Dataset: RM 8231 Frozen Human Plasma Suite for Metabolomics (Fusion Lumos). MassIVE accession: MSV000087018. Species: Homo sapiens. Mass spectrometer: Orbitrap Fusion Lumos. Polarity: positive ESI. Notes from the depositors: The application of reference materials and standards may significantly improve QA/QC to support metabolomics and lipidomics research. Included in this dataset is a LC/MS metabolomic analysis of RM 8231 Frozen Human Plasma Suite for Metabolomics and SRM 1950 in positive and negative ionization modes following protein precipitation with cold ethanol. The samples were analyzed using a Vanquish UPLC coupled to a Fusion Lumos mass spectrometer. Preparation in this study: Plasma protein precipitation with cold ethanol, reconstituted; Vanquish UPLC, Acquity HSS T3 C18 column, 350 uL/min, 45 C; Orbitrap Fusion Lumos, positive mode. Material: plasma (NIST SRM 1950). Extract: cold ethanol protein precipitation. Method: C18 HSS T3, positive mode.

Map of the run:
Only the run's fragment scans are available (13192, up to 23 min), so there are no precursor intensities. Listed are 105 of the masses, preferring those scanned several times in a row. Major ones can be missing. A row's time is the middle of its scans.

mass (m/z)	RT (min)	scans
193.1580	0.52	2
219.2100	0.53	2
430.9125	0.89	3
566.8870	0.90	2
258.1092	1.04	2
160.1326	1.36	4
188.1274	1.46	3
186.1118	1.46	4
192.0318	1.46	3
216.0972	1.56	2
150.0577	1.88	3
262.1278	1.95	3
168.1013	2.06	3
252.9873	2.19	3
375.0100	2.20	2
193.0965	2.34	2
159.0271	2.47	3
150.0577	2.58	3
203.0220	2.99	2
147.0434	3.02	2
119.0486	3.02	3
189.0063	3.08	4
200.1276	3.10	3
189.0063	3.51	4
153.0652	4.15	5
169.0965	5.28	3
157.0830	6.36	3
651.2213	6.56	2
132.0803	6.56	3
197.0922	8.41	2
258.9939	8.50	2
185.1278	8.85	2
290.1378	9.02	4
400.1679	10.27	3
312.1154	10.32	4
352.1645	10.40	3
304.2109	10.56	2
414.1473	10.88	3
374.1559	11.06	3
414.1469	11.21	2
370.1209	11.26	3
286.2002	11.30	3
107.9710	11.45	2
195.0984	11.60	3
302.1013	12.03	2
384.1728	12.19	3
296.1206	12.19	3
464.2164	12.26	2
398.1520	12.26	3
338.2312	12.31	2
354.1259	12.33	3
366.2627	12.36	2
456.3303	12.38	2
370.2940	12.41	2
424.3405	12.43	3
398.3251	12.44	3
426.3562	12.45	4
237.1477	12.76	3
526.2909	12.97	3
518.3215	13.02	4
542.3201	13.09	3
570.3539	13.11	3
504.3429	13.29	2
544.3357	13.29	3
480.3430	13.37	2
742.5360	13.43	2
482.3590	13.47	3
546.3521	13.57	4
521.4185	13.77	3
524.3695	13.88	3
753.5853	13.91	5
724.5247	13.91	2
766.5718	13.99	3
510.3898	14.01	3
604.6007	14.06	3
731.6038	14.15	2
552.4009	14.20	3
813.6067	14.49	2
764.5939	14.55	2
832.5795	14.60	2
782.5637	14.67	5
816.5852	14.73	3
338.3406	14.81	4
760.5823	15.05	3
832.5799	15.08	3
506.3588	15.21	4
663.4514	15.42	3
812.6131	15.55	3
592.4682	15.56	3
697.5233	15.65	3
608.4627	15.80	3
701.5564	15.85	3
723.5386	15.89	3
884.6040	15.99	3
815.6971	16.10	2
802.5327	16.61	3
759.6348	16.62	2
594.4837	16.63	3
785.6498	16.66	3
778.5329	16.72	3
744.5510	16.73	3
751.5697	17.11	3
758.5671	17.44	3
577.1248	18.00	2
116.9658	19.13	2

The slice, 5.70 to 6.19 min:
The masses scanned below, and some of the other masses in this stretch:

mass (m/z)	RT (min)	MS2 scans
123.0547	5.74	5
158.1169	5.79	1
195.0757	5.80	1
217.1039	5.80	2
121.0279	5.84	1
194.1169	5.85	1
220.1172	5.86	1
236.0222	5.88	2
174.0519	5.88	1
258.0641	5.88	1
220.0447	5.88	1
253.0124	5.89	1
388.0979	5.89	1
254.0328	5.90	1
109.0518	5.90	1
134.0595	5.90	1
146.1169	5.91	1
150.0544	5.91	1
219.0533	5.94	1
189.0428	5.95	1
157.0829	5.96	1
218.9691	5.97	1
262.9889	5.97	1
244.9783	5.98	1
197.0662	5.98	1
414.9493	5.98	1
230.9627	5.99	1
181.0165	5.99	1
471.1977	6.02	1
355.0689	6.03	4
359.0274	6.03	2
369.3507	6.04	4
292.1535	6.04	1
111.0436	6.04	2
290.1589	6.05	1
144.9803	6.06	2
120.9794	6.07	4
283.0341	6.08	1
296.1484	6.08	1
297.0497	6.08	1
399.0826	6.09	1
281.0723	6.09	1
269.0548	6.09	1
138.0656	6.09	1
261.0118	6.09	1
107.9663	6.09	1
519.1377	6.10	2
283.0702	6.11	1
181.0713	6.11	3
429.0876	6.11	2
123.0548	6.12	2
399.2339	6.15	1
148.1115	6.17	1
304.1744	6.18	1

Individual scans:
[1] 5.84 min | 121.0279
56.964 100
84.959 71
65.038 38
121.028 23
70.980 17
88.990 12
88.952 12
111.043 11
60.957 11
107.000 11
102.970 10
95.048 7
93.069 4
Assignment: Probably not a sample metabolite as such: calcium adduct ion, CaCH9N2O2+. (p = 0.55)

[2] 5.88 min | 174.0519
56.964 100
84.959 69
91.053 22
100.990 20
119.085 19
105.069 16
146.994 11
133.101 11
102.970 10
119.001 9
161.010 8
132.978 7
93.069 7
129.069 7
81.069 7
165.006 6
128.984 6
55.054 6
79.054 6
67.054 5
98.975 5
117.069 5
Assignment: Ion formula probably C8H9NNaO2+. Some main peaks are unassigned, so the spectrum may be mixed.

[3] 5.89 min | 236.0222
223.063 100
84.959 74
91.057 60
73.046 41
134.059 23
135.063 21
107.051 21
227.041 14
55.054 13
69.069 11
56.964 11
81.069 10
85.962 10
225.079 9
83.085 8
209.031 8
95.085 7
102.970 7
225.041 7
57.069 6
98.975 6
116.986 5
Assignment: By mass alone: 81.069 C6H9+, 69.069 C5H9+, 57.069 C4H9+, 55.054 C4H7+.

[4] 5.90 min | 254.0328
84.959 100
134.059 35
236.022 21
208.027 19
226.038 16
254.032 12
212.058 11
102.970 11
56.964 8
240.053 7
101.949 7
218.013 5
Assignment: Probably not a sample metabolite as such: calcium adduct ion, CaC9H12NO5+. (p = 0.56)

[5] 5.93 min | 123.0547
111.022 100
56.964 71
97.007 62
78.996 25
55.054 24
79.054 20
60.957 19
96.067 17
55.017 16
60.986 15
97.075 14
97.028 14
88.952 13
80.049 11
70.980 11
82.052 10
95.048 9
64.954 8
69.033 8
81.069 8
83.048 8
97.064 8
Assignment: The ion is C6H7N2O+. A better scan would help confirm this. Some main peaks are unassigned, so the spectrum may be mixed.

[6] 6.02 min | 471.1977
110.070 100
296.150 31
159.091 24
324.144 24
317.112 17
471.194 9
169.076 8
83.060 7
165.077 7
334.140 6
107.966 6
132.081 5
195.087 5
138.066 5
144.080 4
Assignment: Likely NC(Cc1cnc[nH]1)C(=O)NC(Cc1c[nH]c2ccccc12)C(=O)NC(CCC(=O)O)C(=O)O or a close isomer (C22H26N6O6, [M+H]+). (p = 0.76).
Peaks:
471.194 C22H27N6O6+ (precursor)
324.144 C17H18N5O2+
317.112 C16H17N2O5+
296.150 C18H20N2O2+•
195.087 C8H11N4O2+
169.076 C11H9N2+
159.091 C10H11N2+
144.080 C10H10N+
138.066 C6H8N3O+
110.070 C5H8N3+
83.060 C4H7N2+

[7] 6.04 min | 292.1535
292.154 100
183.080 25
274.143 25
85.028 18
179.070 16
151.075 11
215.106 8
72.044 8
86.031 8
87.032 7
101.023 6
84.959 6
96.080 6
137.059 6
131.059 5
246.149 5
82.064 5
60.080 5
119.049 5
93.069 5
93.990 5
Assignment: C16H22NO4+; most likely C16H21NO4 as [M+H]+. No structure assigned. (p = 0.82).
Peaks:
292.154 C16H22NO4+ (precursor)
215.106 C14H15O2+
183.080 C13H11O+
179.070 C10H11O3+
151.075 C9H11O2+
137.059 C8H9O2+
119.049 C8H7O+
101.023 C4H5O3+
96.080 C6H10N+
93.069 C7H9+
85.028 C4H5O2+
82.064 C5H8N+
72.044 C3H6NO+
60.080 C3H10N+

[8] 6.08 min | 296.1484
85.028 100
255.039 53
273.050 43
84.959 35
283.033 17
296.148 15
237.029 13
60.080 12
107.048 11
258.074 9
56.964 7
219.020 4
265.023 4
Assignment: Ion formula probably C15H22NO5+. Some main peaks are unassigned, so the spectrum may be mixed.

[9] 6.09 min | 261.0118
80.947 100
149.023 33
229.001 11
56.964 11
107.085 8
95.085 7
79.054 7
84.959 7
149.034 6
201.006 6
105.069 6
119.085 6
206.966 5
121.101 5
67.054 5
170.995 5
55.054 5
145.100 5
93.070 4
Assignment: Not annotated.

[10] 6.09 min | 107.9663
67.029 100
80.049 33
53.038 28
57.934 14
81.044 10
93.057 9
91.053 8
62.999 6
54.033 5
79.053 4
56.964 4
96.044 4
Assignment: Unassigned.

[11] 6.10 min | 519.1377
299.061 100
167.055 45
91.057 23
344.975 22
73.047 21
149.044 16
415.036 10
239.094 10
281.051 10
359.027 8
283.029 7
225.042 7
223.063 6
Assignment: Likely siloxane background ion. (p = 0.95)

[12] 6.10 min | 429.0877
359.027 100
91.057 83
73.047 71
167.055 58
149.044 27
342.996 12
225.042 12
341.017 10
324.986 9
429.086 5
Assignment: Likely siloxane background ion. (p = 0.95)

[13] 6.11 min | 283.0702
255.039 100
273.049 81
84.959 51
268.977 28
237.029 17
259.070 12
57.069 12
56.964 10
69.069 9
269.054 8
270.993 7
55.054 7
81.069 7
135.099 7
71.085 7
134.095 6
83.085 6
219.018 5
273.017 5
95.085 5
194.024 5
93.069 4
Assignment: Probably not a sample metabolite as such: calcium adduct ion, CaC9H15N4O4+. (p = 0.59)

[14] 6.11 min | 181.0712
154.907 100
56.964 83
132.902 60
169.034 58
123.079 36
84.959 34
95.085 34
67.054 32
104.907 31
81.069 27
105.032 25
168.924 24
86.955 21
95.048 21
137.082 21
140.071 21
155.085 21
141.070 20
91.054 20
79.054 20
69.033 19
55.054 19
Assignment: Ion formula probably C7H9N4O2+. Some main peaks are unassigned, so the spectrum may be mixed.

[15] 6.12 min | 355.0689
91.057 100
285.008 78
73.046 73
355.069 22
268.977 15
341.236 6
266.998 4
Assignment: Likely siloxane background ion. (p = 0.95)

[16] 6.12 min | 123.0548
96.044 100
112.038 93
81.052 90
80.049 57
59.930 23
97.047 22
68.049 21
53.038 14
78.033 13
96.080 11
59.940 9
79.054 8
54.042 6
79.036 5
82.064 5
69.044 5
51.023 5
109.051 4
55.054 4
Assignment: C6H7N2O+; most likely C6H6N2O as [M+H]+. No structure assigned. Some main peaks are unassigned, so the spectrum may be mixed.

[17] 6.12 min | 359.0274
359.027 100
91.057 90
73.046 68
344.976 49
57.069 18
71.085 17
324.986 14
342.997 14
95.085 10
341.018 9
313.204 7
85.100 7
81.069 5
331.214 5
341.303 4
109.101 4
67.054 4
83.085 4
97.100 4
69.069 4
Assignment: By mass alone: 95.085 C7H11+, 85.100 C6H13+, 81.069 C6H9+, 71.085 C5H11+, 57.069 C4H9+.

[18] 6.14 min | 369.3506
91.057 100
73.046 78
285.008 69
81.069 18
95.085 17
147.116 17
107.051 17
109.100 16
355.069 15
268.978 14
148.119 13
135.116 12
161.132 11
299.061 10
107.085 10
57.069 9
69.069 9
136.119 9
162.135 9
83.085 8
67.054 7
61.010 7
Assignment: The ion is C27H45+. A better scan would help confirm this. Some main peaks are unassigned, so the spectrum may be mixed.

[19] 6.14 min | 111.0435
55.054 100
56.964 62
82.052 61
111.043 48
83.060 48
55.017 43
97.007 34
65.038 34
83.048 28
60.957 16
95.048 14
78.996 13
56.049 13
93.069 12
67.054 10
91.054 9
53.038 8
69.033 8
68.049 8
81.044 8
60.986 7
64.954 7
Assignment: C6H7O2+; most likely C6H6O2 as [M+H]+. No structure assigned.

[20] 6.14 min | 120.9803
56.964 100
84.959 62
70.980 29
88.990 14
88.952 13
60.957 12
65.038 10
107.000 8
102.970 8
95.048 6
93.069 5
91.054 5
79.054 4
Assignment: Probably not a sample metabolite as such: calcium adduct ion, CaCH5O4+. (p = 0.56)

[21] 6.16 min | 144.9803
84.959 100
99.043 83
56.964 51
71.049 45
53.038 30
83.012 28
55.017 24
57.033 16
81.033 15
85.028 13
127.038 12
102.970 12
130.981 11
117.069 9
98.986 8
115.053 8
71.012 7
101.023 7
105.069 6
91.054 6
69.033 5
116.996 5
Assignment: Neutral losses: C2H2O to 102.970, C2H4O2 to 84.959. By mass alone: 83.012 C4H3O2+.

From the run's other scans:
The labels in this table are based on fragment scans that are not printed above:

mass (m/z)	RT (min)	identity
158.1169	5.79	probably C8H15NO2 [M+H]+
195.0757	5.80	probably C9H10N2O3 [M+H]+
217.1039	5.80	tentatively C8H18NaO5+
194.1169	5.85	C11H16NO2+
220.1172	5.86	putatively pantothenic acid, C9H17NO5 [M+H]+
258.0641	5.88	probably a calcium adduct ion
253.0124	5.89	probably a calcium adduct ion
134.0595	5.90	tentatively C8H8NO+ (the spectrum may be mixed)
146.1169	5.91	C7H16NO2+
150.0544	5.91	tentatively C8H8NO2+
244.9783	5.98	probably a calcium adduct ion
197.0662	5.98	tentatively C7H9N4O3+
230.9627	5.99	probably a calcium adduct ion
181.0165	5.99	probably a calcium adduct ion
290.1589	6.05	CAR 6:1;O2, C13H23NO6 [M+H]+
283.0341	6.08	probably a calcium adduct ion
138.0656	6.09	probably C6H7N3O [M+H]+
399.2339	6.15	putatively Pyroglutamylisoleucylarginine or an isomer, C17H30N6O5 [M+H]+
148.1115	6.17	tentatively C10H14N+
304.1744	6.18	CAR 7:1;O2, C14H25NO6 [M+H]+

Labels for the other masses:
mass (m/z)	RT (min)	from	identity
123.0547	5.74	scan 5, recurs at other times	probably C6H7N2O+ (the spectrum may be mixed) (perhaps background, or a peak's tail)
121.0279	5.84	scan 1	probably a calcium adduct ion
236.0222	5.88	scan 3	unknown
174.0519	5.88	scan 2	tentatively C8H9NNaO2+ (the spectrum may be mixed)
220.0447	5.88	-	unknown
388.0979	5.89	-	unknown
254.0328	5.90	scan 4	probably a calcium adduct ion
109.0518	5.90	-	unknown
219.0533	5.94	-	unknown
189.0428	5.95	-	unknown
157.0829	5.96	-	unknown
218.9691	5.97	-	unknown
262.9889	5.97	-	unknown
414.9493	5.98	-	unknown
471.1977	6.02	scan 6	likely NC(Cc1cnc[nH]1)C(=O)NC(Cc1c[nH]c2ccccc12)C(=O)NC(CCC(=O)O)C(=O)O or an isomer, C22H26N6O6 [M+H]+
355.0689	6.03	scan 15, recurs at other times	probably a siloxane background ion (perhaps background, or a peak's tail)
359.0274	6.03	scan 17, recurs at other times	unknown (perhaps background, or a peak's tail)
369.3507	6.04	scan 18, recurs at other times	probably C27H45+ (the spectrum may be mixed) (perhaps background, or a peak's tail)
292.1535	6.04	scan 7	probably C16H21NO4 [M+H]+
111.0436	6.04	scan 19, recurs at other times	probably C6H6O2 [M+H]+ (perhaps background, or a peak's tail)
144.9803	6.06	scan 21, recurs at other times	unknown (perhaps background, or a peak's tail)
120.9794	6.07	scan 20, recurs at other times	probably a calcium adduct ion (perhaps background, or a peak's tail)
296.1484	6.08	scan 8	tentatively C15H22NO5+ (the spectrum may be mixed)
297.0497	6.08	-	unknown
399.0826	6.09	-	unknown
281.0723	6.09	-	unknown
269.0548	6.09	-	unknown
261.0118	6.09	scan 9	unknown
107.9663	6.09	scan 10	unknown
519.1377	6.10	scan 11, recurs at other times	probably a siloxane background ion (perhaps background, or a peak's tail)
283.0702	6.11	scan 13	probably a calcium adduct ion
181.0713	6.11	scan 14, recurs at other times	tentatively C7H9N4O2+ (the spectrum may be mixed) (perhaps background, or a peak's tail)
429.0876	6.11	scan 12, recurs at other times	probably a siloxane background ion (perhaps background, or a peak's tail)
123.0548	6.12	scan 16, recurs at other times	probably C6H6N2O [M+H]+ (the spectrum may be mixed) (perhaps background, or a peak's tail)